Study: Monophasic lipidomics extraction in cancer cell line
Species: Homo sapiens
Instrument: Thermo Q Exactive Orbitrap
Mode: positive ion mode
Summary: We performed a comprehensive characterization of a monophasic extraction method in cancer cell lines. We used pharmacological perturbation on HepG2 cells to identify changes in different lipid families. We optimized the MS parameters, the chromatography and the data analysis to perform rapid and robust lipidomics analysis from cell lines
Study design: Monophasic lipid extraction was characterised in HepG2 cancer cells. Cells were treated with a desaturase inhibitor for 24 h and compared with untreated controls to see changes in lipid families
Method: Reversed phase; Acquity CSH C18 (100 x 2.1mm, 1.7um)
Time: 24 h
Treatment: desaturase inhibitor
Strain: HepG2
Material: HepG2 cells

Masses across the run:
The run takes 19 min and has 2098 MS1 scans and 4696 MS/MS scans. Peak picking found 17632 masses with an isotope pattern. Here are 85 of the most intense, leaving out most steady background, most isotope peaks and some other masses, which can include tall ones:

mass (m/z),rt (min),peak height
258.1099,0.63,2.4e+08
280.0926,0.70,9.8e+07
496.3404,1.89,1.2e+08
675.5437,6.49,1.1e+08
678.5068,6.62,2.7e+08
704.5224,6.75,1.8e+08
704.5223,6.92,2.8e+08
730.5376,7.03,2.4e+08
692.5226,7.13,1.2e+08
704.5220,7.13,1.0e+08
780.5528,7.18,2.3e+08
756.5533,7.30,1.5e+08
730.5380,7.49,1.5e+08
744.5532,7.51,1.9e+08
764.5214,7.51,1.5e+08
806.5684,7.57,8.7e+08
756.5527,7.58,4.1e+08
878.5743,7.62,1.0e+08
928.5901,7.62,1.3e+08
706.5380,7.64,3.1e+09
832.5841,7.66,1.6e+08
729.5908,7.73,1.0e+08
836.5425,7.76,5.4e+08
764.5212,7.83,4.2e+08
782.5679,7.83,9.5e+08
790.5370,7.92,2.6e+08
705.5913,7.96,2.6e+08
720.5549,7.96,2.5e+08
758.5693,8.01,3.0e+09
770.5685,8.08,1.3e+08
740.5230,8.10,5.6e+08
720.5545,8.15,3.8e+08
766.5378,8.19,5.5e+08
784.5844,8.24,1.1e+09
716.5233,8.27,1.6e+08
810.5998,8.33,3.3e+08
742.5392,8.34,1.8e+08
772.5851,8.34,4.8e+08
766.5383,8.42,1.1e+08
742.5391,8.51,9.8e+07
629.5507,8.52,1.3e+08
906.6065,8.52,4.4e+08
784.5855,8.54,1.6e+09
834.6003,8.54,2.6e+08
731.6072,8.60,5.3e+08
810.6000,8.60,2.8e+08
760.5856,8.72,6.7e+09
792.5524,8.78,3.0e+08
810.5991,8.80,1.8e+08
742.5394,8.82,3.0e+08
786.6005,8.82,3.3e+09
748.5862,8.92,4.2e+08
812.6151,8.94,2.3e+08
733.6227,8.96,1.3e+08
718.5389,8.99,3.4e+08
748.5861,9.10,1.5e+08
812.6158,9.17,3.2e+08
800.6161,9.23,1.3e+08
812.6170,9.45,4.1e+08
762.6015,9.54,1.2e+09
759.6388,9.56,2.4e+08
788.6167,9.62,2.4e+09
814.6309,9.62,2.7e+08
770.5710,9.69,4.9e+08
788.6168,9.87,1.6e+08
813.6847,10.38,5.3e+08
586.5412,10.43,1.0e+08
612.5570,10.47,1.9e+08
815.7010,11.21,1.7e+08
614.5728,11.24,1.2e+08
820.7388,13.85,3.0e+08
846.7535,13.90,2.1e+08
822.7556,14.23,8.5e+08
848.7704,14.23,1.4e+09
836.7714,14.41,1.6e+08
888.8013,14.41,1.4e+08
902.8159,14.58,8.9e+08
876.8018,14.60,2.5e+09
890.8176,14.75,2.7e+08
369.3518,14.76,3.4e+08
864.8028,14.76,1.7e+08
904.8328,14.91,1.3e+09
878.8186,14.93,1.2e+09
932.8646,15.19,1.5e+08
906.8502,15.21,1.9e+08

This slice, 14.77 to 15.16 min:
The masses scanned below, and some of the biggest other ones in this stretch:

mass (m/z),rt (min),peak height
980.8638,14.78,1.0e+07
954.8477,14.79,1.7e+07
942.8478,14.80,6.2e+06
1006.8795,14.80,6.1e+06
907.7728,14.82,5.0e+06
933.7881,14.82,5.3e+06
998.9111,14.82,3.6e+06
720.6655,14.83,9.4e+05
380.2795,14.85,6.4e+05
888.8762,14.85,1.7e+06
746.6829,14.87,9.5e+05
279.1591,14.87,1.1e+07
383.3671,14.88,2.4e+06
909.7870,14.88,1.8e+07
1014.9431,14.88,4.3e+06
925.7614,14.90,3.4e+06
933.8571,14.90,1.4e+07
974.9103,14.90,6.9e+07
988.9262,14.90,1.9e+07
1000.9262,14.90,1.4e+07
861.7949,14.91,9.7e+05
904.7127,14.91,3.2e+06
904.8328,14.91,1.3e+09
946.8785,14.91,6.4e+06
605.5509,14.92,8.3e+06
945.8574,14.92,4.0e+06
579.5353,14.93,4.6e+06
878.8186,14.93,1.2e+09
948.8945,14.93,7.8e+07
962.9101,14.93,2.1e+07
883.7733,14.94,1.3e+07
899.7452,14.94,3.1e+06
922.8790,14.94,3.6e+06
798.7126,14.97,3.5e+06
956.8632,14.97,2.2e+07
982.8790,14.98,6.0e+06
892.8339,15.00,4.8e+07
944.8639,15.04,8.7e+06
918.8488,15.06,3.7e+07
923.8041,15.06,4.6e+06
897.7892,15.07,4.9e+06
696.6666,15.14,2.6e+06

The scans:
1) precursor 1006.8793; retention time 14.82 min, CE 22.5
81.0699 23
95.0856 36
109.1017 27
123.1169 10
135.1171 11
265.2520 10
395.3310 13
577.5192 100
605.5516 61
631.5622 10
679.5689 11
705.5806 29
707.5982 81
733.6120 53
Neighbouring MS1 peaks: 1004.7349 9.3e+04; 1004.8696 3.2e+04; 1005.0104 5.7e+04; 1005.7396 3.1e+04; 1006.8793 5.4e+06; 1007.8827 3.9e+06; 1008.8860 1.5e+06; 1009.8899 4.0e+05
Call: triacylglycerol; TG 62:7; C65H112O6; [M+NH4]+.
Peaks:
- 81.0699: C6H9+
- 95.0856: C7H11+
- 109.1017: C8H13+
- 123.1169: C9H15+
- 135.1171: C10H15+
- 265.2520: C18H33O+
- 395.3310: C28H43O+
- 577.5192: C37H69O4+
- 605.5516: C39H73O4+
- 631.5622: C41H75O4+
- 679.5689: C45H75O4+
- 705.5806: C47H77O4+
- 707.5982: C47H79O4+
- 733.6120: C49H81O4+

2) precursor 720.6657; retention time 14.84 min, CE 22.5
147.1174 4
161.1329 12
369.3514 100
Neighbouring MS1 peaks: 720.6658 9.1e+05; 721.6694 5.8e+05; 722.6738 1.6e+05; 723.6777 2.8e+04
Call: Level 3: CE 22:3 | C49H82O2 | [M+NH4]+.
Peaks:
- 147.1174: C11H15+
- 161.1329: C12H17+
- 369.3514: C27H45+

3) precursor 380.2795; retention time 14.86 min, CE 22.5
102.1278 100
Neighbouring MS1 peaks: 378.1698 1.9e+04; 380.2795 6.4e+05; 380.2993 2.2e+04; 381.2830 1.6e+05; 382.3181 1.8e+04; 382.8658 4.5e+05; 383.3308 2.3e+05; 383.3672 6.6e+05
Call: Ion formula probably C22H38NO4+. A better scan would help confirm this.
Peaks:
- 102.1278: C6H16N+

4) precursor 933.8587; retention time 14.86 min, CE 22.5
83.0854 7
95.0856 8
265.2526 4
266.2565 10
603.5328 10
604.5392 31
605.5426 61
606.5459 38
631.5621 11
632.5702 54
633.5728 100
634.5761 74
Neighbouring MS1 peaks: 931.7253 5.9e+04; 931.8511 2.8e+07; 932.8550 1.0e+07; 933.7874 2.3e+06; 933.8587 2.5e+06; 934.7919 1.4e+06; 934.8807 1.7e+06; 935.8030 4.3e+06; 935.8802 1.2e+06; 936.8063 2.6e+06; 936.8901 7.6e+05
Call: The ion is C58H113N2O6+. This ion alone may not settle the call.
Peaks:
- 83.0854: C6H11+
- 95.0856: C7H11+
- 265.2526: C18H33O+
- 605.5426: C34H73N2O6+
- 606.5459: C38H72NO4+
- 633.5728: C40H75NO4+•
- 634.5761: C40H76NO4+

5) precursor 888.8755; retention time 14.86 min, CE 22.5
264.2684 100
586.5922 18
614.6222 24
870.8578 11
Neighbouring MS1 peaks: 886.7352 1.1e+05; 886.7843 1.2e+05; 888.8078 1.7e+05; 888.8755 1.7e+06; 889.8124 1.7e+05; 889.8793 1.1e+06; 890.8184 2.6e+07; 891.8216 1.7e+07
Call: C58H114NO4+; most likely C58H113NO4 as [M+H]+. No structure assigned. Likely class: Fatty Acyls.
Peaks:
- 264.2684: C18H34N+
- 586.5922: C40H76NO+
- 614.6222: C42H80NO+
Ranked candidates for C58H113NO4 [M+H]+:
- CCCCCCCCCCCCCC=CC(O)C(COC(=O)CCCCCCCCCCCCCCC)NC(=O)CCCCCCCCCCCCCCCCCCCCCCC (in silico), p=0.20
- something else, p=0.80

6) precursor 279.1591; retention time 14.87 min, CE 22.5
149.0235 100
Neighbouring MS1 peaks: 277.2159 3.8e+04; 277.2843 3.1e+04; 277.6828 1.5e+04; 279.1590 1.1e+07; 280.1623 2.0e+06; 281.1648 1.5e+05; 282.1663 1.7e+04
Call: [M+H]+ of C16H22O4; a weak lead is Dibutyl phthalate, CCCCOC(=O)c1ccccc1C(=O)OCCCC or something close to it. Likely class: Benzene and substituted derivatives.
Peaks:
- 149.0235: C8H5O3+ (C8H18O lost)
Ranked candidates for C16H22O4 [M+H]+:
- Dibutyl phthalate, CCCCOC(=O)c1ccccc1C(=O)OCCCC, p=0.42
- Diisobutyl phthalate, CC(C)COC(=O)c1ccccc1C(=O)OCC(C)C, p=0.09
- Butyl isobutyl phthalate, CCCCOC(=O)c1ccccc1C(=O)OCC(C)C, p=0.06
- Octyl hydrogen phthalate, CCCCCCCCOC(=O)c1ccccc1C(=O)O, p=0.05
- something else, p=0.38

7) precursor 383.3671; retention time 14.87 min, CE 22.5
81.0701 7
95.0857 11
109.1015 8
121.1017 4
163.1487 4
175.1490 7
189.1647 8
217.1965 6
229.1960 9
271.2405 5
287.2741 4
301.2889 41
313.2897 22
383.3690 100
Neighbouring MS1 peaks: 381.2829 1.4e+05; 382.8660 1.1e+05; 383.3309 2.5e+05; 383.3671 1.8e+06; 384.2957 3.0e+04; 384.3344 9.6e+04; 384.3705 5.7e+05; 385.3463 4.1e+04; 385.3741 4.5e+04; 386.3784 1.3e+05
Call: The ion is C28H47+.
Peaks:
- 81.0701: C6H9+
- 95.0857: C7H11+
- 109.1015: C8H13+
- 121.1017: C9H13+
- 163.1487: C12H19+
- 175.1490: C13H19+
- 189.1647: C14H21+ (C14H26 lost)
- 229.1960: C17H25+ (C11H22 lost)
- 271.2405: C20H31+ (C8H16 lost)
- 287.2741: C21H35+ (C7H12 lost)
- 301.2889: C22H37+ (C6H10 lost)
- 313.2897: C23H37+ (C5H10 lost)
- 383.3690: C28H47+ precursor

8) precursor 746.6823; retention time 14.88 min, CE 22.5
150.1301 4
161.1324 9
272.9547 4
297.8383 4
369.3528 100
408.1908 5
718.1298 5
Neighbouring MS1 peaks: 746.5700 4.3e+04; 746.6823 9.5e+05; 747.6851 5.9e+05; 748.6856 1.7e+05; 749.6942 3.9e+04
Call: Fragments are those of a cholesteryl ester. Mass fits CE 24:4, C51H84O2, as [M+NH4]+.
Peaks:
- 161.1324: C12H17+
- 369.3528: C27H45+

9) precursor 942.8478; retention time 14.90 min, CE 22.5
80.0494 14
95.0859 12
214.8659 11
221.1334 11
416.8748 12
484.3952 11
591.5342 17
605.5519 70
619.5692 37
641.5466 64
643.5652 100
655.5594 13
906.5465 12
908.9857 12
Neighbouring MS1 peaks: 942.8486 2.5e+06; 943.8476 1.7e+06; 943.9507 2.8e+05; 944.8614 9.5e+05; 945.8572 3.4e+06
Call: Ion formula probably C60H112NO6+.
Peaks:
- 95.0859: C7H11+
- 221.1334: C17H17+
- 484.3952: C35H50N+
- 591.5342: C38H71O4+
- 605.5519: C39H73O4+
- 619.5692: C40H75O4+
- 641.5466: C42H73O4+
- 643.5652: C42H75O4+

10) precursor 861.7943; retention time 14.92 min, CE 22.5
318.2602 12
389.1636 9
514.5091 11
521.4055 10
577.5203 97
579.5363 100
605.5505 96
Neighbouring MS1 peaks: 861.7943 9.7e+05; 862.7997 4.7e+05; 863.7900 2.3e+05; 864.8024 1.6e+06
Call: C55H105O6+; most likely C55H104O6 as [M+H]+. No structure assigned. Likely class: Glycerolipids.
Peaks:
- 514.5091: C36H66O+•
- 577.5203: C37H69O4+
- 579.5363: C37H71O4+
- 605.5505: C39H73O4+

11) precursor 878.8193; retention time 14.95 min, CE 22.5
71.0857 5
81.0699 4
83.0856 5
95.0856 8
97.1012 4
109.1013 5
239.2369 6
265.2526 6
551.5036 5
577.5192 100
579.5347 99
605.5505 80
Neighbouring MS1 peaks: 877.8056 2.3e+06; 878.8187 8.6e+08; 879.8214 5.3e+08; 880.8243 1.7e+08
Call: Elutes with scan 10, and together they fit one molecule, C55H104O6, as [M+H]+ there and [M+NH4]+ here. Lipid: TG 52:1 (C55H104O6, [M+NH4]+).
Peaks:
- 71.0857: C5H11+
- 81.0699: C6H9+
- 83.0856: C6H11+
- 95.0856: C7H11+
- 97.1012: C7H13+
- 109.1013: C8H13+
- 239.2369: C16H31O+
- 265.2526: C18H33O+
- 551.5036: C35H67O4+
- 577.5192: C37H69O4+
- 579.5347: C37H71O4+
- 605.5505: C39H73O4+

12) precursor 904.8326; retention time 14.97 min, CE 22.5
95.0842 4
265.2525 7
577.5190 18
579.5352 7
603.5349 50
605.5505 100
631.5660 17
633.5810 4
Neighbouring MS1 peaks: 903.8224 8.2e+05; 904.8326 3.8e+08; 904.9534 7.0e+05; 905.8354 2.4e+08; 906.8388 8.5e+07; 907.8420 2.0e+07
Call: triacylglycerol; TG 54:2; C57H106O6; [M+NH4]+.
Peaks:
- 265.2525: C18H33O+
- 577.5190: C37H69O4+
- 579.5352: C37H71O4+
- 603.5349: C39H71O4+
- 605.5505: C39H73O4+
- 631.5660: C41H75O4+
- 633.5810: C41H77O4+

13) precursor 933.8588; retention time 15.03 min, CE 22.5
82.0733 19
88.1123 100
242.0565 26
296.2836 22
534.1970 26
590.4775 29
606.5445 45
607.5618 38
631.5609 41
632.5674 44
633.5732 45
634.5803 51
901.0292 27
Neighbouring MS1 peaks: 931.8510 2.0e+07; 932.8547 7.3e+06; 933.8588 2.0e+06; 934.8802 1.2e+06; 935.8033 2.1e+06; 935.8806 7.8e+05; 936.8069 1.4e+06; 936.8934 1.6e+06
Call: The ion is C58H113N2O6+. This ion alone may not settle the call.
Peaks:
- 88.1123: C5H14N+
- 606.5445: C38H72NO4+
- 631.5609: C36H75N2O6+
- 634.5803: C40H76NO4+

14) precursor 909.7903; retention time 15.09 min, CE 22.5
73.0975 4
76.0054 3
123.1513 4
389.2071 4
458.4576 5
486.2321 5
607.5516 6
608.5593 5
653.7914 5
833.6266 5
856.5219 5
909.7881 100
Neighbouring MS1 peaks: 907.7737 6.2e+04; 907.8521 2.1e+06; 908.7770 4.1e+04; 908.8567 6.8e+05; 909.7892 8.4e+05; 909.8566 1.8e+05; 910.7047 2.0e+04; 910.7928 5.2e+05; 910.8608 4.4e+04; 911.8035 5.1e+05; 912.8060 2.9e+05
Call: Comes out with scan 12, and together they fit one molecule, C57H106O6, as [M+NH4]+ there and [M+Na]+ here. The ion is then C57H106NaO6+.

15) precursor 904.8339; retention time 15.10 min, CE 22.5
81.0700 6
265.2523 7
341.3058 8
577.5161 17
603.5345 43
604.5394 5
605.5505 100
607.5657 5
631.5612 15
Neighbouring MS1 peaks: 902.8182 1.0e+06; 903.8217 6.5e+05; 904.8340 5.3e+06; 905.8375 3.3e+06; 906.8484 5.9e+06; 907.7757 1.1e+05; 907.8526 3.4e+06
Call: [M+NH4]+ of TG 54:2, C57H106O6 (rule-based lipid annotation).
Peaks:
- 81.0700: C6H9+
- 265.2523: C18H33O+
- 341.3058: C21H41O3+
- 577.5161: C37H69O4+
- 603.5345: C39H71O4+
- 605.5505: C39H73O4+
- 607.5657: C39H75O4+

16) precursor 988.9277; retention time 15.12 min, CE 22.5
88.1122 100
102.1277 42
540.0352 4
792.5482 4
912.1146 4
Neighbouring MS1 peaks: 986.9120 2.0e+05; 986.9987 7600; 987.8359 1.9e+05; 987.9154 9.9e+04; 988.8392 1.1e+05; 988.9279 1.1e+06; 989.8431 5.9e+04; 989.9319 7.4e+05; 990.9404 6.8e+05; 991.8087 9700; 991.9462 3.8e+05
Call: Ion formula probably C63H122NO6+.

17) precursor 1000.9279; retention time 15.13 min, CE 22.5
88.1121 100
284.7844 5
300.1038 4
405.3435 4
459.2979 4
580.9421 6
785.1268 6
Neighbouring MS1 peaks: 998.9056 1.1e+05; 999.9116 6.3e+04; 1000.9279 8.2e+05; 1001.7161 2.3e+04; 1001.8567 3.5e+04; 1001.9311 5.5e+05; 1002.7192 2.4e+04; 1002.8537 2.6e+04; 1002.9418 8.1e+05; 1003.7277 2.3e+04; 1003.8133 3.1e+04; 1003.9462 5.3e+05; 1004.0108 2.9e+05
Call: Ion formula probably C64H122NO6+.

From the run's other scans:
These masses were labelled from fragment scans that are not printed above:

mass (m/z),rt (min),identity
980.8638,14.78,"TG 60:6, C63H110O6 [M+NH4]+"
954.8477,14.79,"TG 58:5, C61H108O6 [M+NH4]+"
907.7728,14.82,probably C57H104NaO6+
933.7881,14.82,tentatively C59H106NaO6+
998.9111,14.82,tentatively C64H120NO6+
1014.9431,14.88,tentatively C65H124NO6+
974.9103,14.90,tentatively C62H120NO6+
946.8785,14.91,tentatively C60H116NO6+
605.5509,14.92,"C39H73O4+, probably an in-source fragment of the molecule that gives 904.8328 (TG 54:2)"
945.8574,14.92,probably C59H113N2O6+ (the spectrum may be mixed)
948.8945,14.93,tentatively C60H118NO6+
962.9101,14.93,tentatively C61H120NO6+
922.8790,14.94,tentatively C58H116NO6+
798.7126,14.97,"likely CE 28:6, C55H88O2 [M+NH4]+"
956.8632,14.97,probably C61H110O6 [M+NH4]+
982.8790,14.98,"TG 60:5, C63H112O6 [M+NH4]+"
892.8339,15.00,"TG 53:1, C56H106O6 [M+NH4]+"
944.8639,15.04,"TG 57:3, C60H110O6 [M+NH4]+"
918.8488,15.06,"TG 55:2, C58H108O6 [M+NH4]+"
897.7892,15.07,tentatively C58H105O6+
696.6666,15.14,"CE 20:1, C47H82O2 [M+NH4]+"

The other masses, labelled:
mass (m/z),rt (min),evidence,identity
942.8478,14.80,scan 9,tentatively C60H112NO6+
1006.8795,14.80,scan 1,"TG 62:7, C65H112O6 [M+NH4]+"
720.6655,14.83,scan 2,"CE 22:3, C49H82O2 [M+NH4]+"
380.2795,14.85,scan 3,tentatively C22H38NO4+
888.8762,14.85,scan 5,probably C58H113NO4 [M+H]+
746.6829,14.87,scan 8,"CE 24:4, C51H84O2 [M+NH4]+"
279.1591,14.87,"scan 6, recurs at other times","tentatively Dibutyl phthalate or an isomer, C16H22O4 [M+H]+, usually a lab contaminant (perhaps background, or a peak's tail)"
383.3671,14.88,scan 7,C28H47+
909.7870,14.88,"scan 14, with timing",probably [M+Na]+ of the molecule that gives 904.8328 (TG 54:2)
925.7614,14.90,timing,probably [M+K]+ of the molecule that gives 904.8328 (TG 54:2)
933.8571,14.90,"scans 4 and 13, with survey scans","probably an isotope peak of 930.8474, and not the ion that its scan alone suggests"
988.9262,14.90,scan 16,tentatively C63H122NO6+
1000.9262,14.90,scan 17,tentatively C64H122NO6+
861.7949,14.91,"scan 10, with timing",probably [M+H]+ of the molecule that gives 878.8186 (TG 52:1)
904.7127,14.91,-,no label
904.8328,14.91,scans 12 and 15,"TG 54:2, C57H106O6 [M+NH4]+"
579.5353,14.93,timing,probably an in-source fragment of the molecule that gives 878.8186 (TG 52:1)
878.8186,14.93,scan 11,"TG 52:1, C55H104O6 [M+NH4]+"
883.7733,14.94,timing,probably [M+Na]+ of the molecule that gives 878.8186 (TG 52:1)
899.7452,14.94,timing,probably [M+K]+ of the molecule that gives 878.8186 (TG 52:1)
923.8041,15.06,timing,probably [M+Na]+ of the molecule that gives 918.8488 (TG 55:2)

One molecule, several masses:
- At 14.91 min, 4 masses probably come from one molecule, TG 54:2 (C57H106O6): 904.8328 [M+NH4]+, 909.7870 [M+Na]+, 925.7614 [M+K]+ and 605.5509 fragment.
- At 14.93 min, 5 masses probably come from one molecule, TG 52:1 (C55H104O6): 878.8186 [M+NH4]+, 861.7949 [M+H]+, 883.7733 [M+Na]+, 899.7452 [M+K]+ and 579.5353 fragment.
- At 15.06 min, 2 masses probably come from one molecule, TG 55:2 (C58H108O6): 918.8488 [M+NH4]+ and 923.8041 [M+Na]+.